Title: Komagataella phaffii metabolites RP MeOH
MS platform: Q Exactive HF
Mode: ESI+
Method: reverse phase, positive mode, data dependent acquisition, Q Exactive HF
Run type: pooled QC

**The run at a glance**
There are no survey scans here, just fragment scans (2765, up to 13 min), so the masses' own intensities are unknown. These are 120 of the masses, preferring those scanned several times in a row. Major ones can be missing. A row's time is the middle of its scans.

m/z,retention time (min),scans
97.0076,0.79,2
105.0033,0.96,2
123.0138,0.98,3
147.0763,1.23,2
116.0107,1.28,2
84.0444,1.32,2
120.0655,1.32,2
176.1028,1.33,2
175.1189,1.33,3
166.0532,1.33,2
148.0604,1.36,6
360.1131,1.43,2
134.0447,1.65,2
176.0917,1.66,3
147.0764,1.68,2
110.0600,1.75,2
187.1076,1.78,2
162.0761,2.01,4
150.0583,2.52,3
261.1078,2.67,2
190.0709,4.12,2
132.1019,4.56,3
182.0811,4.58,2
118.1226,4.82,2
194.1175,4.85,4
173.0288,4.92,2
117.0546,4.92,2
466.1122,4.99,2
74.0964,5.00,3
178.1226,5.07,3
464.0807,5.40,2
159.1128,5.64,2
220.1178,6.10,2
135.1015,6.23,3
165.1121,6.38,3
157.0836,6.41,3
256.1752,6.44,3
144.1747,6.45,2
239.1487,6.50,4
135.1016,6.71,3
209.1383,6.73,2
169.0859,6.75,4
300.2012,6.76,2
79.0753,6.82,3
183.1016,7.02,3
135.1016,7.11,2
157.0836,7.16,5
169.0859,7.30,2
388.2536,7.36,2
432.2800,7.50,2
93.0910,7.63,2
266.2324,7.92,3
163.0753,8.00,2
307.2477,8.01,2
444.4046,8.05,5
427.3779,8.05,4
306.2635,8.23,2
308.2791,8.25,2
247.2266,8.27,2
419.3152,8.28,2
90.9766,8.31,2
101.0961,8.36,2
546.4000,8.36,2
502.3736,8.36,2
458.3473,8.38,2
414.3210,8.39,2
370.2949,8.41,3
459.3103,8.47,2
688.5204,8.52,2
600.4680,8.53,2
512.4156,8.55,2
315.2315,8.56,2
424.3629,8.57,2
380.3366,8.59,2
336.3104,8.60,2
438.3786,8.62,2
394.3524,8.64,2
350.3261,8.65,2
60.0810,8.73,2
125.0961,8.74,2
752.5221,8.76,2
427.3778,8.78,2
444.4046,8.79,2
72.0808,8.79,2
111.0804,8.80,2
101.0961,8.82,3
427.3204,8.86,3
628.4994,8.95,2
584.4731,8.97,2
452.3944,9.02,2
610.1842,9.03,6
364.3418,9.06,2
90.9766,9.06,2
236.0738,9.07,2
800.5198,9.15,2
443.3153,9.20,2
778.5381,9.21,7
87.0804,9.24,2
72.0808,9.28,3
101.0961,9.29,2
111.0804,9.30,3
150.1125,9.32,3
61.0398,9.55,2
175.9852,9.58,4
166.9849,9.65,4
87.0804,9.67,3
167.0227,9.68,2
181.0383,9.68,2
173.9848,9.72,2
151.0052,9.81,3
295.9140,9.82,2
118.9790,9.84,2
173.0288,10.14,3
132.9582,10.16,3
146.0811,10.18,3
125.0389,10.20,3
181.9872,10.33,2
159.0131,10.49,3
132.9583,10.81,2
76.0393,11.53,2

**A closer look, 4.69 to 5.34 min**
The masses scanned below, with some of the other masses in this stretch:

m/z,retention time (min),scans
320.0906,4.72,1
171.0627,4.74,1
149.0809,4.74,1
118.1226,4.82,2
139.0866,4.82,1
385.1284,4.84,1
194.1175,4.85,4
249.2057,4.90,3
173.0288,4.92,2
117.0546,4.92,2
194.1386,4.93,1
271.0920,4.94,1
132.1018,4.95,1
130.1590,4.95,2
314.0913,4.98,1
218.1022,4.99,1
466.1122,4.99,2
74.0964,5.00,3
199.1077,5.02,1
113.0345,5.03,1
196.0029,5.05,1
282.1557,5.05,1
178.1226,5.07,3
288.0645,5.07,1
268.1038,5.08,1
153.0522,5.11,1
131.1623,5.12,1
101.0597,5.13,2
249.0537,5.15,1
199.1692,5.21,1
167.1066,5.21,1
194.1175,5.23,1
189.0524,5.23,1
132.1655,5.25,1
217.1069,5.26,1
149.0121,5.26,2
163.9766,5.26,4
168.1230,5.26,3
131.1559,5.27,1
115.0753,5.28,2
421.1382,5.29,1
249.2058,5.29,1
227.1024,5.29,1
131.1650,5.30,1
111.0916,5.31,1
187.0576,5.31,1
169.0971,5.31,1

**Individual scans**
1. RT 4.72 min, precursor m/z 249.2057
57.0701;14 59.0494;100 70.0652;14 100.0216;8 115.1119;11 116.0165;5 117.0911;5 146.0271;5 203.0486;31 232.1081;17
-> Fragments with one fitting formula: 117.0911 C6H13O2+, 115.1119 C7H15O+, 70.0652 C4H8N+, 59.0494 C3H7O+, 57.0701 C4H9+.

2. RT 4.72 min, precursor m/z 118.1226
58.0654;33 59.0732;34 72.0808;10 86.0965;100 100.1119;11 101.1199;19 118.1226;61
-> Composition C6H16NO+; not identified further. Estimated probability 1.00.
Fragment ions: 118.1226 = precursor | 100.1119 = C6H14N+ loss of H2O | 86.0965 = C5H12N+ loss of CH4O | 72.0808 = C4H10N+ loss of C2H6O | 58.0654 = C3H8N+ loss of C3H8O

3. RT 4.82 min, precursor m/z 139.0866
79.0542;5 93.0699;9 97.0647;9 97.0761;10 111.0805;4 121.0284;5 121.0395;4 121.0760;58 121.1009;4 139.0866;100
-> Ion C7H11N2O+, likely [M+H]+ of C7H10N2O; structure open. Estimated probability 0.84.
Fragment ions: 139.0866 = precursor | 121.0760 = C7H9N2+ loss of H2O | 97.0761 = C5H9N2+ loss of C2H2O | 97.0647 = C6H9O+ loss of CH2N2 | 79.0542 = C6H7+ loss of CH4N2O

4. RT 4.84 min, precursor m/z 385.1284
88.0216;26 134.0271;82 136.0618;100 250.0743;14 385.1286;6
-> [M+H]+ of S-adenosylhomocysteine (C14H20N6O5S); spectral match. Nc1ncnc2c1ncn2C1OC(CSCCC(N)C(=O)O)C(O)C1O.
Fragment ions: 385.1286 = precursor | 250.0743 = C9H16NO5S+ (piece *C1OC(CSCCC(N)C(=O)O)C(O)C1O) | 136.0618 = C5H6N5+ protonated adenine | 134.0271 = C4H8NO2S+ (piece *SCCC(N)C(=O)O) | 88.0216 = C3H6NS+

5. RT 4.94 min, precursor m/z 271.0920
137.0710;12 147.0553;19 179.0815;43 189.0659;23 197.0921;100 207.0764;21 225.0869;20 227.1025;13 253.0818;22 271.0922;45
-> Ion C11H15N2O6+, likely [M+H]+ of C11H14N2O6; structure open. Estimated probability 0.88.
Fragment ions: 271.0922 = precursor | 253.0818 = C11H13N2O5+ loss of H2O | 227.1025 = C10H15N2O4+ loss of CO2 | 225.0869 = C10H13N2O4+ loss of CH2O2 | 207.0764 = C10H11N2O3+ loss of CH2O2 + H2O | 197.0921 = C9H13N2O3+ loss of C2H2O3 | 189.0659 = C10H9N2O2+ | 179.0815 = C9H11N2O2+ loss of C2H4O4 | 147.0553 = C8H7N2O+ loss of C3H8O5 | 137.0710 = C7H9N2O+ loss of C4H6O5

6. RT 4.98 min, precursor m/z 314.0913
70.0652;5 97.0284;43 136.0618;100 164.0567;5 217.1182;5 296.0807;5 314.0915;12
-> [M+H]+ of C11H15N5O4S. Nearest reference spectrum 5'-Deoxy-5'-(methylsulfinyl)adenosine, CS(=O)CC1OC(n2cnc3c(N)ncnc32)C(O)C1O; the fit is partial, so an isomer is as likely.
Fragment ions: 314.0915 = precursor | 164.0567 = C6H6N5O+ loss of C5H10O3S | 136.0618 = C5H6N5+ loss of C6H10O4S | 97.0284 = C5H5O2+ | 70.0652 = C4H8N+

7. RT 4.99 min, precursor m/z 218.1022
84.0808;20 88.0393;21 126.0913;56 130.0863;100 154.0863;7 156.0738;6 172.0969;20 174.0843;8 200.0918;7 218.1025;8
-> Ion C9H16NO5+, likely [M+H]+ of C9H15NO5; structure open. Estimated probability 0.99. Class: Carboxylic acids and derivatives.
Fragment ions: 218.1025 = precursor | 200.0918 = C9H14NO4+ loss of H2O | 172.0969 = C8H14NO3+ loss of CH2O2 | 154.0863 = C8H12NO2+ loss of CH2O2 + H2O | 130.0863 = C6H12NO2+ loss of C3H4O3 | 126.0913 = C7H12NO+ loss of C2H4O4 | 88.0393 = C3H6NO2+ loss of C6H10O3 | 84.0808 = C5H10N+ loss of C4H6O5

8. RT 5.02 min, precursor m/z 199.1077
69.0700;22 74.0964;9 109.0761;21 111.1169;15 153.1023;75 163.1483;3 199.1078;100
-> Ion C9H15N2O3+, likely [M+H]+ of C9H14N2O3; structure open. Estimated probability 0.93.
Fragment ions: 199.1078 = precursor | 153.1023 = C8H13N2O+ loss of CH2O2 | 111.1169 = C8H15+ loss of CN2O3 | 109.0761 = C6H9N2+ loss of C3H6O3 | 74.0964 = C4H12N+ loss of C5H3NO3 | 69.0700 = C5H9+ loss of C4H6N2O3

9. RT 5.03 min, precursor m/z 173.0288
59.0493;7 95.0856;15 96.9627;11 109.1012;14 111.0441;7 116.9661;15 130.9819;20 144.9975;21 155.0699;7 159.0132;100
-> Reads as magnesium adduct ion (MgC4H6N4ONa+). Estimated probability 0.83.

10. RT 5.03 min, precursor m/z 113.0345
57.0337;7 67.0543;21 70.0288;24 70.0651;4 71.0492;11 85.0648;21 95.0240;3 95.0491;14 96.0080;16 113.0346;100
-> Best ion formula, uncertain: C4H5N2O2+. The call may need more than this one scan.

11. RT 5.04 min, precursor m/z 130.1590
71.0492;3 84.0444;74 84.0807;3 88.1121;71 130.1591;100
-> Composition C8H20N+; not identified further.

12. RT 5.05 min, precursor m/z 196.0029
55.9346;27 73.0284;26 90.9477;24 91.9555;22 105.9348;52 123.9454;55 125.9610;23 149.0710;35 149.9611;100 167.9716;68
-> Likely inorganic or metal-containing ion. Estimated probability 0.80.

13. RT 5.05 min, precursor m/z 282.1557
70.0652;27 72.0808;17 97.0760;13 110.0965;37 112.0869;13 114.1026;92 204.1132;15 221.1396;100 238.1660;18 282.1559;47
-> Composition C12H20N5O3+; not identified further. Estimated probability 0.99.
Fragment ions: 282.1559 = precursor | 238.1660 = C11H20N5O+ loss of CO2 | 204.1132 = C11H14N3O+ loss of CH6N2O2 | 114.1026 = C5H12N3+ loss of C7H8N2O3 | 112.0869 = C5H10N3+ loss of C7H10N2O3 | 110.0965 = C7H12N+ loss of C5H8N4O3 | 97.0760 = C5H9N2+ loss of C7H11N3O3 | 72.0808 = C4H10N+ | 70.0652 = C4H8N+
Possible structures for C12H19N5O3 [M+H]+ (probability): 0.13 N=C(N)NCCCCNC(=O)C1=NC(C(=O)O)CC=C1 (in silico) | 0.87 something else

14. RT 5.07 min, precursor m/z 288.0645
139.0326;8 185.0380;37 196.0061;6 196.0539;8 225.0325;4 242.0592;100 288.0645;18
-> Ion C10H14N3O5S+, likely [M+H]+ of C10H13N3O5S; structure open. Estimated probability 0.97.
Fragment ions: 288.0645 = precursor | 242.0592 = C9H12N3O3S+ loss of CH2O2 | 225.0325 = C9H9N2O3S+ loss of CH5NO2 | 196.0539 = C8H10N3OS+ loss of C2H4O4 | 196.0061 = C8H6NO3S+ loss of C2H8N2O2 | 185.0380 = C7H9N2O2S+ loss of C3H5NO3 | 139.0326 = C6H7N2S+ loss of C4H7NO5
Possible structures for C10H13N3O5S [M+H]+ (probability): 0.34 NC(CCc1nc(C(=O)NCC(=O)O)cs1)C(=O)O | 0.66 something else

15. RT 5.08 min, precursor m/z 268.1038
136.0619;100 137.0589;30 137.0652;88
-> Ion C10H14N5O4+, likely [M+H]+ of C10H13N5O4; structure open. Estimated probability 0.95. Class: Purine nucleosides.
Fragment ions: 136.0619 = C5H6N5+ loss of C5H8O4
Possible structures for C10H13N5O4 [M+H]+ (probability): 0.30 Adenosine, Nc1ncnc2c1ncn2C1OC(CO)C(O)C1O | 0.70 something else

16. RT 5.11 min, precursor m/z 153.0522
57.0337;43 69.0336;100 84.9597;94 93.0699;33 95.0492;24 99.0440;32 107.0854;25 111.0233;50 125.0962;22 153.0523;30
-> Composition C6H10NaO3+; not identified further. Another ion of the same compound would help confirm this.

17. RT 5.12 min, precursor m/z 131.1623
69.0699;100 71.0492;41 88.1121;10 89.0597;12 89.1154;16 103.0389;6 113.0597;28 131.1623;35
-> Best ion formula, uncertain: C8H20N+. What was isolated is the M+1 isotope of that ion. Estimated probability 0.60.

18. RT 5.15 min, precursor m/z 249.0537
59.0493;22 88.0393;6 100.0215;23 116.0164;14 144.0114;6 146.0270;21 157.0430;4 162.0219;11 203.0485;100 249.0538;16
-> Ion C8H13N2O5S+, likely [M+H]+ of C8H12N2O5S; structure open. Estimated probability 0.99.
Fragment ions: 249.0538 = precursor | 203.0485 = C7H11N2O3S+ loss of CH2O2 | 162.0219 = C5H8NO3S+ loss of C3H5NO2 | 157.0430 = C6H9N2OS+ loss of C2H4O4 | 146.0270 = C5H8NO2S+ loss of C3H5NO3 | 144.0114 = C5H6NO2S+ loss of C3H7NO3 | 116.0164 = C4H6NOS+ loss of C4H7NO4 | 100.0215 = C4H6NS+ loss of C4H7NO5 | 88.0393 = C3H6NO2+ loss of C5H7NO3S | 59.0493 = C3H7O+ loss of C5H6N2O4S

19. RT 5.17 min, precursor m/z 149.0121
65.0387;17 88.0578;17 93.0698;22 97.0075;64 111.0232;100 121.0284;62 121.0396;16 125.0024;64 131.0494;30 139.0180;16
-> Unassigned.

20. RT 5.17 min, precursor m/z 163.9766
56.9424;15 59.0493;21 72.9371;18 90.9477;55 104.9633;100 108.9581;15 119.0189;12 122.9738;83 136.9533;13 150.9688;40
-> Likely inorganic or metal-containing ion. Estimated probability 0.80.

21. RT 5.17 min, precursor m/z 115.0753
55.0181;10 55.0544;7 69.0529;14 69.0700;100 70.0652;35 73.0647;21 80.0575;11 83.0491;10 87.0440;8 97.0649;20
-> Neutral losses: H2O to 97.0649, C2H2O to 73.0647, CH2O2 to 69.0700. Fragments with one fitting formula: 97.0649 C6H9O+, 87.0440 C4H7O2+, 83.0491 C5H7O+, 73.0647 C4H9O+, 70.0652 C4H8N+, 69.0700 C5H9+, 55.0544 C4H7+, 55.0181 C3H3O+. Commonly read as 70.0652 (proline immonium), though other structures fit.

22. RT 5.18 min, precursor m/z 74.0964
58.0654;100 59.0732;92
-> Ion C4H12N+, likely [M+H]+ of C4H11N; structure open. Estimated probability 0.99.
Fragment ions: 58.0654 = C3H8N+ loss of CH4
Possible structures (probability): 0.37 N,N-Dimethylethylamine, CCN(C)C as [M+H]+ | 0.13 Diethylamine, CCNCC as [M+H]+ | 0.12 Tetramethylammonium, C[N+](C)(C)C as [M]+ | 0.38 something else

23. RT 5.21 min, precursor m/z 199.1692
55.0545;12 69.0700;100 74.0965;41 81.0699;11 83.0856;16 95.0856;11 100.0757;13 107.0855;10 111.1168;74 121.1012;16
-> Ion C12H23O2+, likely [M+H]+ of C12H22O2; structure open. Estimated probability 0.87.
Fragment ions: 121.1012 = C9H13+ | 111.1168 = C8H15+ loss of C4H8O2 | 107.0855 = C8H11+ | 95.0856 = C7H11+ loss of C5H12O2 | 83.0856 = C6H11+ loss of C6H12O2 | 81.0699 = C6H9+ loss of C6H14O2 | 69.0700 = C5H9+ loss of C7H14O2 | 55.0545 = C4H7+ loss of C8H16O2

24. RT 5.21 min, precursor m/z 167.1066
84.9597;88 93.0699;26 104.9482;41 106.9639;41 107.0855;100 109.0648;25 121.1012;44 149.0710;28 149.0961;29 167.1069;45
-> Composition C10H15O2+; not identified further. This scan alone may not settle the call.

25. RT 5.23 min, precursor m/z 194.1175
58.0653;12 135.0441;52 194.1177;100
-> Tentatively (4-carboxyphenyl)methyl-trimethylazanium, C[N+](C)(C)Cc1ccc(C(=O)O)cc1 (C11H16NO2, [M]+). Estimated probability 0.57.
Fragment ions: 194.1177 = precursor | 135.0441 = C8H7O2+ loss of C3H9N | 58.0653 = C3H8N+ loss of C8H8O2
Possible structures for C11H16NO2 [M]+ (probability): 0.57 (4-carboxyphenyl)methyl-trimethylazanium, C[N+](C)(C)Cc1ccc(C(=O)O)cc1 | 0.06 (3-carboxyphenyl)methyl-trimethylazanium, C[N+](C)(C)Cc1cccc(C(=O)O)c1 | 0.37 something else

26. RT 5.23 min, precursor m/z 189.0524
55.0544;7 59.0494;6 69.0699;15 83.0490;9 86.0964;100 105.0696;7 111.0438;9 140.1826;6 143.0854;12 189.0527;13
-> Fragments with one fitting formula: 111.0438 C6H7O2+, 105.0696 C8H9+, 83.0490 C5H7O+, 69.0699 C5H9+, 59.0494 C3H7O+, 55.0544 C4H7+.

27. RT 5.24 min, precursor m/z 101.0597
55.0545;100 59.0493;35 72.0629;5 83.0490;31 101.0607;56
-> Composition C5H9O2+; not identified further. Possibly formed in the source. Estimated probability 1.00.
Fragment ions: 101.0607 = precursor | 83.0490 = C5H7O+ loss of H2O | 59.0493 = C3H7O+ loss of C2H2O | 55.0545 = C4H7+ loss of CH2O2

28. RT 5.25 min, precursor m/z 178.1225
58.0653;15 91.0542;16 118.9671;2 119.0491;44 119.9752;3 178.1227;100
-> Composition C11H16NO+; not identified further. Estimated probability 1.00.
Fragment ions: 178.1227 = precursor | 119.0491 = C8H7O+ loss of C3H9N | 91.0542 = C7H7+ loss of C4H9NO | 58.0653 = C3H8N+ loss of C8H8O
Possible structures for C11H16NO [M]+ (probability): 0.34 (3-formylphenyl)methyl-trimethylazanium, C[N+](C)(C)Cc1cccc(C=O)c1 | 0.27 (2-formylphenyl)methyl-trimethylazanium, C[N+](C)(C)Cc1ccccc1C=O | 0.16 trimethyl(phenacyl)azanium, C[N+](C)(C)CC(=O)c1ccccc1 | 0.04 (4-formylphenyl)methyl-trimethylazanium, C[N+](C)(C)Cc1ccc(C=O)cc1 | 0.19 something else

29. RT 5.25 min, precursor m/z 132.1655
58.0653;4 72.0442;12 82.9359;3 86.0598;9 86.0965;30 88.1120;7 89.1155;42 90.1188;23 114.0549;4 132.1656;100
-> Best ion formula, uncertain: C8H20N+. What was isolated is the M+2 isotope of that ion.

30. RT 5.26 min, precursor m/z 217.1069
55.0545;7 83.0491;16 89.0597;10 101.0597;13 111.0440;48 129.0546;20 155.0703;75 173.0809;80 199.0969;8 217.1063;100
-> [M+H]+ of C10H16O5; a weak lead is Lactone G (AA-DEG), O=C1CCCCC(=O)OCCOCCO1 or something close to it. Estimated probability 0.62.
Fragment ions: 217.1063 = precursor | 199.0969 = C10H15O4+ loss of H2O | 173.0809 = C8H13O4+ loss of C2H4O | 155.0703 = C8H11O3+ loss of C2H6O2 | 129.0546 = C6H9O3+ loss of C4H8O2 | 111.0440 = C6H7O2+ loss of C4H10O3 | 101.0597 = C5H9O2+ loss of C5H8O3 | 89.0597 = C4H9O2+ loss of C6H8O3 | 83.0491 = C5H7O+ loss of C5H10O4 | 55.0545 = C4H7+ loss of C6H10O5
Possible structures for C10H16O5 [M+H]+ (probability): 0.40 Lactone G (AA-DEG), O=C1CCCCC(=O)OCCOCCO1 | 0.60 something else

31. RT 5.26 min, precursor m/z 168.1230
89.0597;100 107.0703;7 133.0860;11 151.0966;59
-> Tentatively Triethylene glycol, OCCOCCOCCO (C6H14O4, [M+NH4]+). Estimated probability 0.52.
Fragment ions: 151.0966 = C6H15O4+ loss of NH3 | 133.0860 = C6H13O3+ loss of H2O + NH3 | 107.0703 = C4H11O3+ loss of C2H7NO | 89.0597 = C4H9O2+
Possible structures for C6H14O4 [M+NH4]+ (probability): 0.52 Triethylene glycol, OCCOCCOCCO | 0.48 something else

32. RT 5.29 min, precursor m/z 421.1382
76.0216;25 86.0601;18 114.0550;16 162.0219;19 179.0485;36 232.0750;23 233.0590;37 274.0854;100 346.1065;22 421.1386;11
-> Ion C15H25N4O8S+, likely [M+H]+ of C15H24N4O8S; structure open. Estimated probability 0.97.
Fragment ions: 421.1386 = precursor | 346.1065 = C13H20N3O6S+ loss of C2H5NO2 | 274.0854 = C10H16N3O4S+ loss of C5H9NO4 | 233.0590 = C8H13N2O4S+ loss of C7H12N2O4 | 232.0750 = C8H14N3O3S+ loss of C7H11NO5 | 162.0219 = C5H8NO3S+ | 114.0550 = C5H8NO2+ | 86.0601 = C4H8NO+ | 76.0216 = C2H6NS+

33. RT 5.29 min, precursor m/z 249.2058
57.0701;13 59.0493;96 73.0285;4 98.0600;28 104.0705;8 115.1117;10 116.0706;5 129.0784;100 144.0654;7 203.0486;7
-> Ion C13H29O4+, likely [M+H]+ of C13H28O4; structure open. Some main peaks are unassigned, so the spectrum may be mixed.

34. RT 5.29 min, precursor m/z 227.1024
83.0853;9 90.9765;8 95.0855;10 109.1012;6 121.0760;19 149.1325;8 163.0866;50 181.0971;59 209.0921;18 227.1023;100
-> Ion C10H15N2O4+, likely [M+H]+ of C10H14N2O4; structure open. Estimated probability 0.96.
Fragment ions: 227.1023 = precursor | 209.0921 = C10H13N2O3+ loss of H2O | 181.0971 = C9H13N2O2+ loss of CH2O2 | 163.0866 = C9H11N2O+ loss of CH2O2 + H2O | 121.0760 = C7H9N2+ loss of C3H6O4 | 109.1012 = C8H13+ loss of C2H2N2O4 | 95.0855 = C7H11+ loss of C3H4N2O4 | 83.0853 = C6H11+ loss of C4H4N2O4
Possible structures for C10H14N2O4 [M+H]+ (probability): 0.19 O=C(O)CCC1=NCC(CCC(=O)O)=NC1 | 0.81 something else

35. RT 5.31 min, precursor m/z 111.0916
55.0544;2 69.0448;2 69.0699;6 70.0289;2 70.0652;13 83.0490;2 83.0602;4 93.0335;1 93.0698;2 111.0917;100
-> Composition C6H11N2+; not identified further. This scan alone may not settle the call. Estimated probability 0.98.
Fragment ions: 111.0917 = precursor | 83.0602 = C4H7N2+ loss of C2H4 | 70.0652 = C4H8N+ loss of C2H3N | 69.0699 = C5H9+ loss of CH2N2 | 69.0448 = C3H5N2+ loss of C3H6 | 55.0544 = C4H7+ loss of C2H4N2

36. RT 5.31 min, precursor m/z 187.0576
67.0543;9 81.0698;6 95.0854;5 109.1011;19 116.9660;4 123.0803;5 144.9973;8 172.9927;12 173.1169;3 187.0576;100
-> Best ion formula, uncertain: C6H12NaO5+. The call may need more than this one scan.

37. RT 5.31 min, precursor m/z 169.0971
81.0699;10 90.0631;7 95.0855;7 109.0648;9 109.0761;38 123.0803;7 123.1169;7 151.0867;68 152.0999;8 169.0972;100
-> Ion C8H13N2O2+, likely [M+H]+ of C8H12N2O2; structure open. Estimated probability 0.99.
Fragment ions: 169.0972 = precursor | 151.0867 = C8H11N2O+ loss of H2O | 109.0761 = C6H9N2+ loss of C2H4O2 | 109.0648 = C7H9O+ loss of CH4N2O | 95.0855 = C7H11+ loss of CH2N2O2 | 81.0699 = C6H9+ loss of C2H4N2O2

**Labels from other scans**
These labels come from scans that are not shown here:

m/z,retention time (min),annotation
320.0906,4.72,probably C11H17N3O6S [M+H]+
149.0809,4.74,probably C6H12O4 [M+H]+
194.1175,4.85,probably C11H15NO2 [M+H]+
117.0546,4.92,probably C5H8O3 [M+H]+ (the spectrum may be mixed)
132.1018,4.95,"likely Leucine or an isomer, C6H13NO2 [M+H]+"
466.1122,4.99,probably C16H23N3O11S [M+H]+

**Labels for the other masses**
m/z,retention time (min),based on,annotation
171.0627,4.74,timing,probably [M+Na]+ of the molecule that gives 149.0809 (C6H12O4)
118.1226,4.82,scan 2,C6H16NO+
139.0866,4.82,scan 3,probably C7H10N2O [M+H]+
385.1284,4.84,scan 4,"putatively S-adenosylhomocysteine, C14H20N6O5S [M+H]+"
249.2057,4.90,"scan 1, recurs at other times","unlabelled (perhaps background, or a peak's tail)"
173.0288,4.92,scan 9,probably a magnesium adduct ion
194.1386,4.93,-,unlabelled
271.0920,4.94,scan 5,probably C11H14N2O6 [M+H]+
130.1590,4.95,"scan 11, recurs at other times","probably C8H20N+ (perhaps background, or a peak's tail)"
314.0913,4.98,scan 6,"tentatively 5'-Deoxy-5'-(methylsulfinyl)adenosine or an isomer, C11H15N5O4S [M+H]+"
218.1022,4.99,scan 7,probably C9H15NO5 [M+H]+
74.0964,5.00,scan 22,probably C4H11N [M+H]+
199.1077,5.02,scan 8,probably C9H14N2O3 [M+H]+
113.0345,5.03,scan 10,tentatively C4H5N2O2+
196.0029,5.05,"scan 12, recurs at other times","probably an inorganic or metal-containing ion (perhaps background, or a peak's tail)"
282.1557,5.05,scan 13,C12H20N5O3+
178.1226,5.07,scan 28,C11H16NO+
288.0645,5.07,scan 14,probably C10H13N3O5S [M+H]+
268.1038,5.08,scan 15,probably C10H13N5O4 [M+H]+
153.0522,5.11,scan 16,probably C6H10NaO3+
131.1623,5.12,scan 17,perhaps an isotope peak of C8H20N+
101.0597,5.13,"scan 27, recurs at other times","C5H9O2+ (perhaps background, or a peak's tail)"
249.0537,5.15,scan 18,probably C8H12N2O5S [M+H]+
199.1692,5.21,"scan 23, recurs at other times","probably C12H22O2 [M+H]+ (perhaps background, or a peak's tail)"
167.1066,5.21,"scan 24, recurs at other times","probably C10H15O2+ (perhaps background, or a peak's tail)"
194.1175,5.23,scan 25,"tentatively (4-carboxyphenyl)methyl-trimethylazanium, C11H16NO2 [M]+, usually a lab contaminant"
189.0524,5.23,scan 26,unlabelled
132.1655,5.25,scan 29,perhaps an isotope peak of C8H20N+
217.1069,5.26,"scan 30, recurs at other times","tentatively Lactone G (AA-DEG) or an isomer, C10H16O5 [M+H]+, usually a lab contaminant (perhaps background, or a peak's tail)"
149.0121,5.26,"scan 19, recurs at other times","unlabelled (perhaps background, or a peak's tail)"
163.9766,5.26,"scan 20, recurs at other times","probably an inorganic or metal-containing ion (perhaps background, or a peak's tail)"
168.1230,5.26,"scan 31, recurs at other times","tentatively Triethylene glycol, C6H14O4 [M+NH4]+, usually a lab contaminant (perhaps background, or a peak's tail)"
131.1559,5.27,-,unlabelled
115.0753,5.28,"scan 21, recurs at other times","unlabelled (perhaps background, or a peak's tail)"
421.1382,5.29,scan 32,probably C15H24N4O8S [M+H]+
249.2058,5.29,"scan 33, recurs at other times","probably C13H28O4 [M+H]+ (the spectrum may be mixed) (perhaps background, or a peak's tail)"
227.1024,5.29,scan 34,probably C10H14N2O4 [M+H]+
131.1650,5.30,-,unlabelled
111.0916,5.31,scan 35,probably C6H11N2+
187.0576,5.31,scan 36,tentatively C6H12NaO5+
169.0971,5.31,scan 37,probably C8H12N2O2 [M+H]+

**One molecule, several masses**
- At 4.74 min, 2 masses probably come from one molecule, C6H12O4: 149.0809 [M+H]+ and 171.0627 [M+Na]+.